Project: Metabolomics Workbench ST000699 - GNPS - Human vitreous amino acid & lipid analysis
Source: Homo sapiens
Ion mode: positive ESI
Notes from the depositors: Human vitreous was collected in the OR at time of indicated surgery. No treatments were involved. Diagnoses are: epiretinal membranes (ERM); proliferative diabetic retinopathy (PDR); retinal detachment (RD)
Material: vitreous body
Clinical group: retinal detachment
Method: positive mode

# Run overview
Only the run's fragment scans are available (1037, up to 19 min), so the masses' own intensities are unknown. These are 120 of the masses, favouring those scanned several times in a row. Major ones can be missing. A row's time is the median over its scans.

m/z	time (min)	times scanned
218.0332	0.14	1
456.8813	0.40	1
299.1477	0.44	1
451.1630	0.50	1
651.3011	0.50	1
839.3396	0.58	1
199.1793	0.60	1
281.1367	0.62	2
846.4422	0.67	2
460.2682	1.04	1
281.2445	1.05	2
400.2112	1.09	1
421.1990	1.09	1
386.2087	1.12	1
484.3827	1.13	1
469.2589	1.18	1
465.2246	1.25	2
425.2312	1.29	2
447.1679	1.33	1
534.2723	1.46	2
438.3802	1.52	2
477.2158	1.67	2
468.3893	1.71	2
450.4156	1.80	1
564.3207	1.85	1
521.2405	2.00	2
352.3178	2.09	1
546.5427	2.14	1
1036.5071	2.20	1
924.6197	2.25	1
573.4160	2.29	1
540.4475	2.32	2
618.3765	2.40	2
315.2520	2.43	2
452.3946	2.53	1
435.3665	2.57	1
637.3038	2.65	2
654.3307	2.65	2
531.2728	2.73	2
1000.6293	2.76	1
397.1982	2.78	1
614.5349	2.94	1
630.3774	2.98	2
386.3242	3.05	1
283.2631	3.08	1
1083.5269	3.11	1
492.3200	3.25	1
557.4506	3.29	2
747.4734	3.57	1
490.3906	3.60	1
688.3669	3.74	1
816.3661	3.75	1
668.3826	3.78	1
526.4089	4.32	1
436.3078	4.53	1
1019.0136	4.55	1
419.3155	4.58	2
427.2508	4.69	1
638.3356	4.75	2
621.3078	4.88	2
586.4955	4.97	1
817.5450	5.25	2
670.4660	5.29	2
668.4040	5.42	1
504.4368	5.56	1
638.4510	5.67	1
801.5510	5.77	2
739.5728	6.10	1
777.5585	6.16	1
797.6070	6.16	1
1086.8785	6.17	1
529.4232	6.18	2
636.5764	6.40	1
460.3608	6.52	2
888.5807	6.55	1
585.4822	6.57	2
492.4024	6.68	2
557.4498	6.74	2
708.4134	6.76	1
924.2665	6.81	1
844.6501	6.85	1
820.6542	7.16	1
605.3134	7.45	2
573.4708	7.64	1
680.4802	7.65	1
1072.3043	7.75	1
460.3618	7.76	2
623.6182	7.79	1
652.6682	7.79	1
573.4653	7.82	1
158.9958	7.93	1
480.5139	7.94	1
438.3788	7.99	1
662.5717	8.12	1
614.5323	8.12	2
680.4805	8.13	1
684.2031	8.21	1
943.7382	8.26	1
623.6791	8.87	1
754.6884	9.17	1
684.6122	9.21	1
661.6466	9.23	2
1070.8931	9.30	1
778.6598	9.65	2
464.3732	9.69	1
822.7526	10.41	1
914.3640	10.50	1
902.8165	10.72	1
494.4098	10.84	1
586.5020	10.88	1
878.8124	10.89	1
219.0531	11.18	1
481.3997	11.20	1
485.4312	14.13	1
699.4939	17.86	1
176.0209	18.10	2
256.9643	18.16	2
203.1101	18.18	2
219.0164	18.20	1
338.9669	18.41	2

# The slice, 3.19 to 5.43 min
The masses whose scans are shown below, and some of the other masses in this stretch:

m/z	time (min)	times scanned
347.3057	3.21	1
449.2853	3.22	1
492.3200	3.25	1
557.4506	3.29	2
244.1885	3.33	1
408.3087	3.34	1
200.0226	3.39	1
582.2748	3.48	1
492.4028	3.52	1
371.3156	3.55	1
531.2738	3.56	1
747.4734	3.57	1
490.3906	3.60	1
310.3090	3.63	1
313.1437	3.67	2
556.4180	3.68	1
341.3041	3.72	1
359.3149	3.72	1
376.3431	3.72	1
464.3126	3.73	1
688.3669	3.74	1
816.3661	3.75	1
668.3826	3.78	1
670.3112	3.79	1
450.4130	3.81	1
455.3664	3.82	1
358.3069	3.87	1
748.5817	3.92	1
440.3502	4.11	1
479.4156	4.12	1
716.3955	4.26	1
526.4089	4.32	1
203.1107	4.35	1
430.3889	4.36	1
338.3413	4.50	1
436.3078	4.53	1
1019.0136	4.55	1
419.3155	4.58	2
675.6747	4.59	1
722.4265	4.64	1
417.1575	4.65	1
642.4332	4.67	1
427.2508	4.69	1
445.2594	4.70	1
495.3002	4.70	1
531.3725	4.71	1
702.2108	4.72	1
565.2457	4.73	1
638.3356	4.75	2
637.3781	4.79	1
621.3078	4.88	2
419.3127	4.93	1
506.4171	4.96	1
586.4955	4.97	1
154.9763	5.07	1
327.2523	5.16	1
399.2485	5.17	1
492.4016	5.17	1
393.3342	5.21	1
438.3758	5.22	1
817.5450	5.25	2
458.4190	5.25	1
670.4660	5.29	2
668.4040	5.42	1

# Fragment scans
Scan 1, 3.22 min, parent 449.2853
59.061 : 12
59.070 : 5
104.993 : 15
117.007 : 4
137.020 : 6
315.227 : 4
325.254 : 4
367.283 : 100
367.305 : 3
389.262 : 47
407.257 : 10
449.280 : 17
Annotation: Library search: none. Formula candidates: C21H41N2O8+, score 0.26. Precursor loses C2H4O2 to 389.262. Fragments with one fitting formula: 59.061 C2H7N2+.

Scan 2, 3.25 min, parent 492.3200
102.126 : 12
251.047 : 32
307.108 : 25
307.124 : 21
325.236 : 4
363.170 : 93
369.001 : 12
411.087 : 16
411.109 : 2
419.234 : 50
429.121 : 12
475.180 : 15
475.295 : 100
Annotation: [M+NH4]+ of C28H43O4P, probably bis(2,4-ditert-butylphenyl) hydrogen phosphate, CC(C)(C)c1ccc(OP(=O)(O)Oc2ccc(C(C)(C)C)cc2C(C)(C)C)c(C(C)(C)C)c1. (p = 0.71).
Structure candidates for C28H43O4P [M+NH4]+, most likely first: bis(2,4-ditert-butylphenyl) hydrogen phosphate, CC(C)(C)c1ccc(OP(=O)(O)Oc2ccc(C(C)(C)C)cc2C(C)(C)C)c(C(C)(C)C)c1 0.71 | something else 0.29
Fragment ions: m/z 475.295 C28H44O4P+ (NH3 lost) | m/z 419.234 C24H36O4P+ (C4H11N lost) | m/z 363.170 C20H28O4P+ | m/z 307.108 C16H20O4P+

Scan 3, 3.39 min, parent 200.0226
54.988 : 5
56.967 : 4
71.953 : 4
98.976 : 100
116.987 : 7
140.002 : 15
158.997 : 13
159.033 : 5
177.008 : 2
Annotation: Likely calcium adduct ion: CaC6H10NO4+. (p = 0.80)

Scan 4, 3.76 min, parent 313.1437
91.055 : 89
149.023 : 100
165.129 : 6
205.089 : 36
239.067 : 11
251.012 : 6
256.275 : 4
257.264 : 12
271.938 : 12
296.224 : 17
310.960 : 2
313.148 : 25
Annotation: Tentative composition C19H21O4+. The call may need more than this one scan. (p = 0.62).
Structure candidates for C19H20O4 [M+H]+, most likely first: Benzyl butyl phthalate, CCCCOC(=O)c1ccccc1C(=O)OCc1ccccc1 0.48 | something else 0.52
Fragment ions: m/z 149.023 C8H5O3+ | m/z 91.055 C7H7+

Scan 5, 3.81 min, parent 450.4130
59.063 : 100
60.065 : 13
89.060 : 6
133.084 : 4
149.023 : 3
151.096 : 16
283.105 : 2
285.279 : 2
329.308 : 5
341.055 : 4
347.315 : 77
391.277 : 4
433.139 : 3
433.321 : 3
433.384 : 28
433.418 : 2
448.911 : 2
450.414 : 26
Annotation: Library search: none. Formula: undetermined. Precursor loses NH3 to 433.384. Fragments with one fitting formula: 89.060 C4H9O2+.

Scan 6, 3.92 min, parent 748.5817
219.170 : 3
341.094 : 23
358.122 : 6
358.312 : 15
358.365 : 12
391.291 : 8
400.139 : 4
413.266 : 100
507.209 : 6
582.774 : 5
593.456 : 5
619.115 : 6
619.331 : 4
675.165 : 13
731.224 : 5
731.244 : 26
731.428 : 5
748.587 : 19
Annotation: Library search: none. Formula candidates: C41H83NO8P+, score 0.43.

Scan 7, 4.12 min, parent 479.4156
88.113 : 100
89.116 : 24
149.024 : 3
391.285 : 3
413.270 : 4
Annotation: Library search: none. Formula candidates: C29H55N2O3+, score 0.14. Fragments with one fitting formula: 88.113 C5H14N+.

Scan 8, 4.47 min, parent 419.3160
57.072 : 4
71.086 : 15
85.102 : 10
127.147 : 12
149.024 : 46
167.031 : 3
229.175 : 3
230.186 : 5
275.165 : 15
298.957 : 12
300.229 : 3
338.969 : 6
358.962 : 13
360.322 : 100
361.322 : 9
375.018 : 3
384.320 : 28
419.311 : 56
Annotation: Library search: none. Formula: undetermined. Fragments with one fitting formula: 127.147 C9H19+, 85.102 C6H13+, 71.086 C5H11+.

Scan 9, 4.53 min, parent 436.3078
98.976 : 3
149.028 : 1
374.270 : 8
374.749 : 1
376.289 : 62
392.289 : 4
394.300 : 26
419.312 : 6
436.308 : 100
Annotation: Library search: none. Formula candidates: C22H46NO5S+, score 0.31. Precursor loses C2H2O to 394.300, C2H4O2 to 376.289.

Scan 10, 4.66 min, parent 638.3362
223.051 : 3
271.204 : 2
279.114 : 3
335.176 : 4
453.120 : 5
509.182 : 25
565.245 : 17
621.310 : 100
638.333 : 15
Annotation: Tentative composition C33H54NO7P2+. (p = 0.59).
Structure candidates for C33H50O7P2 [M+NH4]+, most likely first: CC(C)(C)c1ccc(OP2OCC3(CO2)COP(=O)(Oc2ccc(C(C)(C)C)cc2C(C)(C)C)OC3)c(C(C)(C)C)c1 0.30 | something else 0.70
Fragment ions: m/z 638.333 C33H54NO7P2+ precursor | m/z 621.310 C33H51O7P2+ (NH3 lost) | m/z 565.245 C29H43O7P2+ (C4H11N lost) | m/z 509.182 C25H35O7P2+ | m/z 453.120 C21H27O7P2+

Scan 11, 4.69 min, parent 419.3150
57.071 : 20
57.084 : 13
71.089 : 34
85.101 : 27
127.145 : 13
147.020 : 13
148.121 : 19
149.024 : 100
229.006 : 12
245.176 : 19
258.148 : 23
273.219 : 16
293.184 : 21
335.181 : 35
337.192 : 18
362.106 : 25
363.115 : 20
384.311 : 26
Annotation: Tentative composition C26H43O4+.

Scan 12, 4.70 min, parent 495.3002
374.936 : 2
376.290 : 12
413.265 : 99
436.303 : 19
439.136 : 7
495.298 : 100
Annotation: Tentative composition C29H45NaO3P+. This ion alone may not settle the call.

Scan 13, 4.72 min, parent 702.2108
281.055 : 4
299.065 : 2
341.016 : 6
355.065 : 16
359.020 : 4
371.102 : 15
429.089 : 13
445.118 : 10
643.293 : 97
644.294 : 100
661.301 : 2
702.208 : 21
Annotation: Likely siloxane background ion. This scan alone may not settle the call. (p = 0.93)

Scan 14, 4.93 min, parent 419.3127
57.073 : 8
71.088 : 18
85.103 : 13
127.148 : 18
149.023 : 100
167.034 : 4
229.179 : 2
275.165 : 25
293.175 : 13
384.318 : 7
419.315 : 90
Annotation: Likely Diisononyl phthalate, CC(C)CCCCCCOC(=O)c1ccccc1C(=O)OCCCCCCC(C)C or a close isomer (C26H42O4, [M+H]+). (p = 0.76). Class: Benzene and substituted derivatives.
Fragment ions: m/z 419.315 C26H43O4+ precursor | m/z 293.175 C17H25O4+ | m/z 275.165 C17H23O3+ | m/z 167.034 C8H7O4+ | m/z 149.023 C8H5O3+ | m/z 127.148 C9H19+

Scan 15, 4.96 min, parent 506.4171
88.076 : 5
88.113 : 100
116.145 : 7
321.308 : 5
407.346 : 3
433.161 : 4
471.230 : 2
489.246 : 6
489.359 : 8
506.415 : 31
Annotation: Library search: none. Formula: undetermined. Fragments with one fitting formula: 88.113 C5H14N+, 88.076 C4H10NO+.

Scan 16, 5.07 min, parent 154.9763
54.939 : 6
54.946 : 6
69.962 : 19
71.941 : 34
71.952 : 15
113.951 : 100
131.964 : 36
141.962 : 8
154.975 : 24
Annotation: Likely inorganic or metal-containing ion. (p = 0.80)

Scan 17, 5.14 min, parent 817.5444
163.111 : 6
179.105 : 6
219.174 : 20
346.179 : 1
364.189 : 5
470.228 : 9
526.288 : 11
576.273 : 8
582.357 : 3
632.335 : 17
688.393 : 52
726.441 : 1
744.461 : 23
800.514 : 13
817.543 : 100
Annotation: Tentative composition C48H73N4O7+. This scan alone may not settle the call. (p = 0.61).
Fragment ions: m/z 817.543 C48H73N4O7+ precursor | m/z 800.514 C48H70N3O7+ (NH3 lost) | m/z 744.461 C44H62N3O7+ (C4H11N lost) | m/z 688.393 C40H54N3O7+ | m/z 632.335 C36H46N3O7+ | m/z 576.273 C32H38N3O7+ | m/z 526.288 C29H40N3O6+ | m/z 219.174 C15H23O+ | m/z 163.111 C11H15O+

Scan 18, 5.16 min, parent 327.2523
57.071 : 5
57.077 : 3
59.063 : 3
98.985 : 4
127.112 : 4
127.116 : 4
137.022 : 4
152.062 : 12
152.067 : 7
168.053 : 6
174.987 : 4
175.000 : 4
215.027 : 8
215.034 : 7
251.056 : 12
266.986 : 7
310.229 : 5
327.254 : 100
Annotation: Tentative composition C19H35O4+. The call may need more than this one scan.

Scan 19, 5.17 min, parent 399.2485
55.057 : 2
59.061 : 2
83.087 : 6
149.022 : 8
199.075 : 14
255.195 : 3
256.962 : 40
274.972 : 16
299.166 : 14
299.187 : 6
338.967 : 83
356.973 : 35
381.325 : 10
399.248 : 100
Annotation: Tentative composition C18H40O7P+. This scan alone may not settle the call. Some main peaks are unassigned, so the spectrum may be mixed.

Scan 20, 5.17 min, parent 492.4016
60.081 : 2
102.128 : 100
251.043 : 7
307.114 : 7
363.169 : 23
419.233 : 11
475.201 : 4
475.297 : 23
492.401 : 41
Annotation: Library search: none. Formula candidates: C30H54NO4+, score 0.15. Fragments with one fitting formula: 102.128 C6H16N+.

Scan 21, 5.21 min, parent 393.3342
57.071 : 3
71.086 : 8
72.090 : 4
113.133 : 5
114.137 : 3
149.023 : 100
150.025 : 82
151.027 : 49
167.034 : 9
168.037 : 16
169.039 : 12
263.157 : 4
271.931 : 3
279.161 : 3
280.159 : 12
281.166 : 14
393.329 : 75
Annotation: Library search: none. Formula: undetermined. Fragments with one fitting formula: 113.133 C8H17+, 71.086 C5H11+.

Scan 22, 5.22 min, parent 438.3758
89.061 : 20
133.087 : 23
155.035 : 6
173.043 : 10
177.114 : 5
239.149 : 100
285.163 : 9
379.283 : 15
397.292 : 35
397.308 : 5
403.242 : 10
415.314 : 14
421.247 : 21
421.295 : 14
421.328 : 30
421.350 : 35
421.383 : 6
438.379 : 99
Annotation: Ion formula C23H52NO6+; adduct and structure open. This scan alone may not settle the call.

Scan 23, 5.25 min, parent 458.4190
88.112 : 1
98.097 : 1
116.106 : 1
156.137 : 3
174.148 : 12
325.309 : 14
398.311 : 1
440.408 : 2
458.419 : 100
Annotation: C27H56NO4+; most likely C27H55NO4 as [M+H]+. No structure assigned. (p = 0.87). Class: Fatty Acyls. This scan alone may not settle the call.
Fragment ions: m/z 458.419 C27H56NO4+ precursor | m/z 440.408 C27H54NO3+ (H2O lost) | m/z 325.309 C21H41O2+ | m/z 174.148 C9H20NO2+ | m/z 156.137 C9H18NO+ | m/z 116.106 C6H14NO+ | m/z 98.097 C6H12N+ | m/z 88.112 C5H14N+

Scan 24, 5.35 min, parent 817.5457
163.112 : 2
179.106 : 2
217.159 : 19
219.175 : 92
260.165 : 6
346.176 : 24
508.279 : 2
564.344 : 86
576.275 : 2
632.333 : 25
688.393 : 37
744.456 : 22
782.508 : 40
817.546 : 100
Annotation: C48H73N4O7+; most likely C48H69N3O7 as [M+NH4]+. No structure assigned. (p = 0.74).
Structure candidates for C48H69N3O7 [M+NH4]+, most likely first: CC(C)(C)c1cc(Cn2c(=O)n(Cc3cc(C(C)(C)C)c(O)c(C(C)(C)C)c3)c(=O)n(C(O)c3cc(C(C)(C)C)c(O)c(C(C)(C)C)c3)c2=O)cc(C(C)(C)C)c1O (in silico) 0.12 | CC(C)(C)c1cc(Cn2c(=O)n(Cc3cc(C(C)(C)C)c(O)c(C(C)(C)C)c3)c(=O)n(Cc3cc(C(C)(C)C)c(O)c(C(C)(C)CO)c3)c2=O)cc(C(C)(C)C)c1O (in silico) 0.04 | something else 0.84
Fragment ions: m/z 817.546 C48H73N4O7+ precursor | m/z 782.508 C48H68N3O6+ (H2O + NH3 lost) | m/z 744.456 C44H62N3O7+ (C4H11N lost) | m/z 688.393 C40H54N3O7+ | m/z 632.333 C36H46N3O7+ | m/z 564.344 C33H46N3O5+ | m/z 346.176 C18H24N3O4+ | m/z 260.165 C16H22NO2+ | m/z 219.175 C15H23O+ | m/z 217.159 C15H21O+

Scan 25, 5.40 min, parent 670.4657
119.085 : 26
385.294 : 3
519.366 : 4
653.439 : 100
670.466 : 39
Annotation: C40H64NO7+; most likely C40H60O7 as [M+NH4]+. No structure assigned. (p = 0.79).
Fragment ions: m/z 670.466 C40H64NO7+ precursor | m/z 653.439 C40H61O7+ (NH3 lost) | m/z 519.366 C31H51O6+ | m/z 119.085 C9H11+

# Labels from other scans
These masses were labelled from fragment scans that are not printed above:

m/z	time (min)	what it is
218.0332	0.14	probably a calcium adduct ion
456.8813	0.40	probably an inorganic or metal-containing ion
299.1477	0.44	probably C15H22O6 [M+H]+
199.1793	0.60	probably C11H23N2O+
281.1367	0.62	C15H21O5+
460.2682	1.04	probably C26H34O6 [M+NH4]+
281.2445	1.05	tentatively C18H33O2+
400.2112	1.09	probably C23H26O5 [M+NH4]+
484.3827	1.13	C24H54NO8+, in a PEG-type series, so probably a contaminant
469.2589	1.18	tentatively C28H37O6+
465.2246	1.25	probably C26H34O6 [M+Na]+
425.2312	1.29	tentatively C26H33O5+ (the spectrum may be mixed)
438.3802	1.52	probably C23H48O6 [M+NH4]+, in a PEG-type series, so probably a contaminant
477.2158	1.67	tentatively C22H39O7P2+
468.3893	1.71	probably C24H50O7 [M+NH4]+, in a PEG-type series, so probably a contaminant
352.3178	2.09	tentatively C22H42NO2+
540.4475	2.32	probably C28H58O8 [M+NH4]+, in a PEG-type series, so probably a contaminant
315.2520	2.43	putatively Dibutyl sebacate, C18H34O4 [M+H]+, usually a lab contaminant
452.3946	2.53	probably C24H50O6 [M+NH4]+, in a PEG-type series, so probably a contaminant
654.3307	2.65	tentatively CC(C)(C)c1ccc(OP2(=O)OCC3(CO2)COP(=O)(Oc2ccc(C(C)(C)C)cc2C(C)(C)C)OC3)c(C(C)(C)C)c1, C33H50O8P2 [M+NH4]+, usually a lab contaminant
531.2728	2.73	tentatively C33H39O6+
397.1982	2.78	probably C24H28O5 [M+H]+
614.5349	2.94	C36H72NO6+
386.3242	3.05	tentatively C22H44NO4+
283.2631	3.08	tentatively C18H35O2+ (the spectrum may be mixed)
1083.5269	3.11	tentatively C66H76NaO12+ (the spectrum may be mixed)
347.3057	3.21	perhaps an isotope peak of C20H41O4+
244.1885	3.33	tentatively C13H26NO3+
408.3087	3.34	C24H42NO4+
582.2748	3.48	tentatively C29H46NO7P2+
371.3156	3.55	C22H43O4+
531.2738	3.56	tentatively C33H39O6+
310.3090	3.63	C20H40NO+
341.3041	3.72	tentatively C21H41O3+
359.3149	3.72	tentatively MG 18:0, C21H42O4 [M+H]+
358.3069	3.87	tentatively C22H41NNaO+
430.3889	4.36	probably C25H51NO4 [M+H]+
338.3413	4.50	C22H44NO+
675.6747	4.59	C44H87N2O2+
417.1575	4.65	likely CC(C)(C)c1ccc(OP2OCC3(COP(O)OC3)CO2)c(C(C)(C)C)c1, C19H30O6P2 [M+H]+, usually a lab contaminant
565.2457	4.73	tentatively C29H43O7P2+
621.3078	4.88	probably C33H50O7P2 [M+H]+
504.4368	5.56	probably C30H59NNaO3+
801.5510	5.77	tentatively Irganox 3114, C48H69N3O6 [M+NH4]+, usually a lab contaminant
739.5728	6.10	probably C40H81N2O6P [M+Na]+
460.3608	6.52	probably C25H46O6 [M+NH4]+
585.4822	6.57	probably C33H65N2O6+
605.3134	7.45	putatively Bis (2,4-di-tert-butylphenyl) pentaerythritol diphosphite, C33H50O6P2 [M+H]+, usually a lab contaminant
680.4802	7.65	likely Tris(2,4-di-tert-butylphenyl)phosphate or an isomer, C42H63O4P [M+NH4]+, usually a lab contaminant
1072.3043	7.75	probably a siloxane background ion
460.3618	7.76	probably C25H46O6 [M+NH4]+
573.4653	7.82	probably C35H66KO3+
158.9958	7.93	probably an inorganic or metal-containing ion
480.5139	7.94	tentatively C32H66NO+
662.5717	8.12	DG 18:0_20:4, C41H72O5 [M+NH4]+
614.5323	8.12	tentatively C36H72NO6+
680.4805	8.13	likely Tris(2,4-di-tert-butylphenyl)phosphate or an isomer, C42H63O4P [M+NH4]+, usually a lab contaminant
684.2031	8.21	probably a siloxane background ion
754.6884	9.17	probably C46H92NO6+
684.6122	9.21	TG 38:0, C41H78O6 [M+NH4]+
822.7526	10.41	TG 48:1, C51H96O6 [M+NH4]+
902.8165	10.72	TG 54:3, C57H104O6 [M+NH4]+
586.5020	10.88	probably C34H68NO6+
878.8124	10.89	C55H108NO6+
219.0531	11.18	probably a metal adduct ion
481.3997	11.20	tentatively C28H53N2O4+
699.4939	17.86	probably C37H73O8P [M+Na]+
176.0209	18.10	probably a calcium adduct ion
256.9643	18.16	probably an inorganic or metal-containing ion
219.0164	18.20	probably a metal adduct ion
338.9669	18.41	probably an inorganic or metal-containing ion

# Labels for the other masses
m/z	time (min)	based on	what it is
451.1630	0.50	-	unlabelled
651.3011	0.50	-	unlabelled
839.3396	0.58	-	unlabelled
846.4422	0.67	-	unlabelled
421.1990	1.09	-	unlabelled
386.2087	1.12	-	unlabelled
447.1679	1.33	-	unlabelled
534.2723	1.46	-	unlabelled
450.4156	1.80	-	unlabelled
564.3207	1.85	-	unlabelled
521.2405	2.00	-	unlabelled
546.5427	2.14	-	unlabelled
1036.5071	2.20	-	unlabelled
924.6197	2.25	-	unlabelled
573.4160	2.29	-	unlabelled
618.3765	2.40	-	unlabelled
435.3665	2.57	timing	probably [M+H]+ of the molecule that gives 452.3946 (C24H50O6), in a PEG-type series, so probably a contaminant
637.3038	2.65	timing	probably [M+H]+ of the molecule that gives 654.3307 (C33H50O8P2), usually a lab contaminant
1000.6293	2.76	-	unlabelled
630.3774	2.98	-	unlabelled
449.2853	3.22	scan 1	unlabelled
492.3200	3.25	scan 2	likely bis(2,4-ditert-butylphenyl) hydrogen phosphate, C28H43O4P [M+NH4]+, usually a lab contaminant
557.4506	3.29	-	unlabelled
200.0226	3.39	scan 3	probably a calcium adduct ion
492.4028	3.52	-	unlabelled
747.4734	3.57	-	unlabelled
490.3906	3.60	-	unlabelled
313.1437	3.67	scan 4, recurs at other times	tentatively C19H21O4+ (perhaps background, or a peak's tail)
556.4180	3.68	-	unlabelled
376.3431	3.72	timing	probably [M+NH4]+ of the molecule that gives 359.3149 (tentatively MG 18:0)
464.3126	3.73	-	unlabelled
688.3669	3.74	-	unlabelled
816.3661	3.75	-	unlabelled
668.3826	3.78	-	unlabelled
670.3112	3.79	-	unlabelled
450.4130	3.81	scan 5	unlabelled
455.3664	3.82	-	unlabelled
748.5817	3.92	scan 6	unlabelled
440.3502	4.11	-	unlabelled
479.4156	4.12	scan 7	unlabelled
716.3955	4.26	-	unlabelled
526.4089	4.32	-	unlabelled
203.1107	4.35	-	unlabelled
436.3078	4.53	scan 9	unlabelled
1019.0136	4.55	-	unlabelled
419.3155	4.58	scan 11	tentatively C26H43O4+
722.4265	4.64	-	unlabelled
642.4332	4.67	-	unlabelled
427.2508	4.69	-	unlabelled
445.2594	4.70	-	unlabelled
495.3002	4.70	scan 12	tentatively C29H45NaO3P+
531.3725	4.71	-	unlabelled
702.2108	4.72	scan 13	probably a siloxane background ion
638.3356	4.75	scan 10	tentatively C33H54NO7P2+
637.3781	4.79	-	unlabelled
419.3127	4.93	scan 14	likely Diisononyl phthalate or an isomer, C26H42O4 [M+H]+, usually a lab contaminant
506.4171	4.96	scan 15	unlabelled
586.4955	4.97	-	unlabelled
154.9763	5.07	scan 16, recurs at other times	probably an inorganic or metal-containing ion (perhaps background, or a peak's tail)
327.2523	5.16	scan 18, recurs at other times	tentatively C19H35O4+ (perhaps background, or a peak's tail)
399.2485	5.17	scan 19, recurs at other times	tentatively C18H40O7P+ (the spectrum may be mixed) (perhaps background, or a peak's tail)
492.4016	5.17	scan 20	unlabelled
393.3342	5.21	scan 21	unlabelled
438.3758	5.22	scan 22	probably C23H52NO6+
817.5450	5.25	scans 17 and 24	probably C48H69N3O7 [M+NH4]+
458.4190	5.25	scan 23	probably C27H55NO4 [M+H]+
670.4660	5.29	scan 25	probably C40H60O7 [M+NH4]+
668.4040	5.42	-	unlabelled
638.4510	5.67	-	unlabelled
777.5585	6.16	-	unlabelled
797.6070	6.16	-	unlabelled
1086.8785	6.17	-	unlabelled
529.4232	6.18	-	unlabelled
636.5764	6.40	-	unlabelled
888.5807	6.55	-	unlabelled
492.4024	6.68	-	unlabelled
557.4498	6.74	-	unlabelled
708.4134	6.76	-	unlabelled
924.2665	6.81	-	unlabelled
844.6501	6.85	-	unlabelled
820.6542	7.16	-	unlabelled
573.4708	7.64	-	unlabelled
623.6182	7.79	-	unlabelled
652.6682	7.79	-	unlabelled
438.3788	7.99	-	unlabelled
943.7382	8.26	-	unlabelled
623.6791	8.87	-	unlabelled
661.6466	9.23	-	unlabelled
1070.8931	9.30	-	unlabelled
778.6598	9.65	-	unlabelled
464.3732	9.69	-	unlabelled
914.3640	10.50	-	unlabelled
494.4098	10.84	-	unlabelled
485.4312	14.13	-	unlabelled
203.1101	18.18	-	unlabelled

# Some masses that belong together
- At 2.53 min, 2 masses probably come from one molecule, C24H50O6, in a PEG-type series, so probably a contaminant: 452.3946 [M+NH4]+ and 435.3665 [M+H]+.
- At 2.65 min, 2 masses probably come from one molecule, tentatively CC(C)(C)c1ccc(OP2(=O)OCC3(CO2)COP(=O)(Oc2ccc(C(C)(C)C)cc2C(C)(C)C)OC3)c(C(C)(C)C)c1 (C33H50O8P2), usually a lab contaminant: 654.3307 [M+NH4]+ and 637.3038 [M+H]+.
- At 3.72 min, 2 masses probably come from one molecule, tentatively MG 18:0 (C21H42O4): 359.3149 [M+H]+ and 376.3431 [M+NH4]+.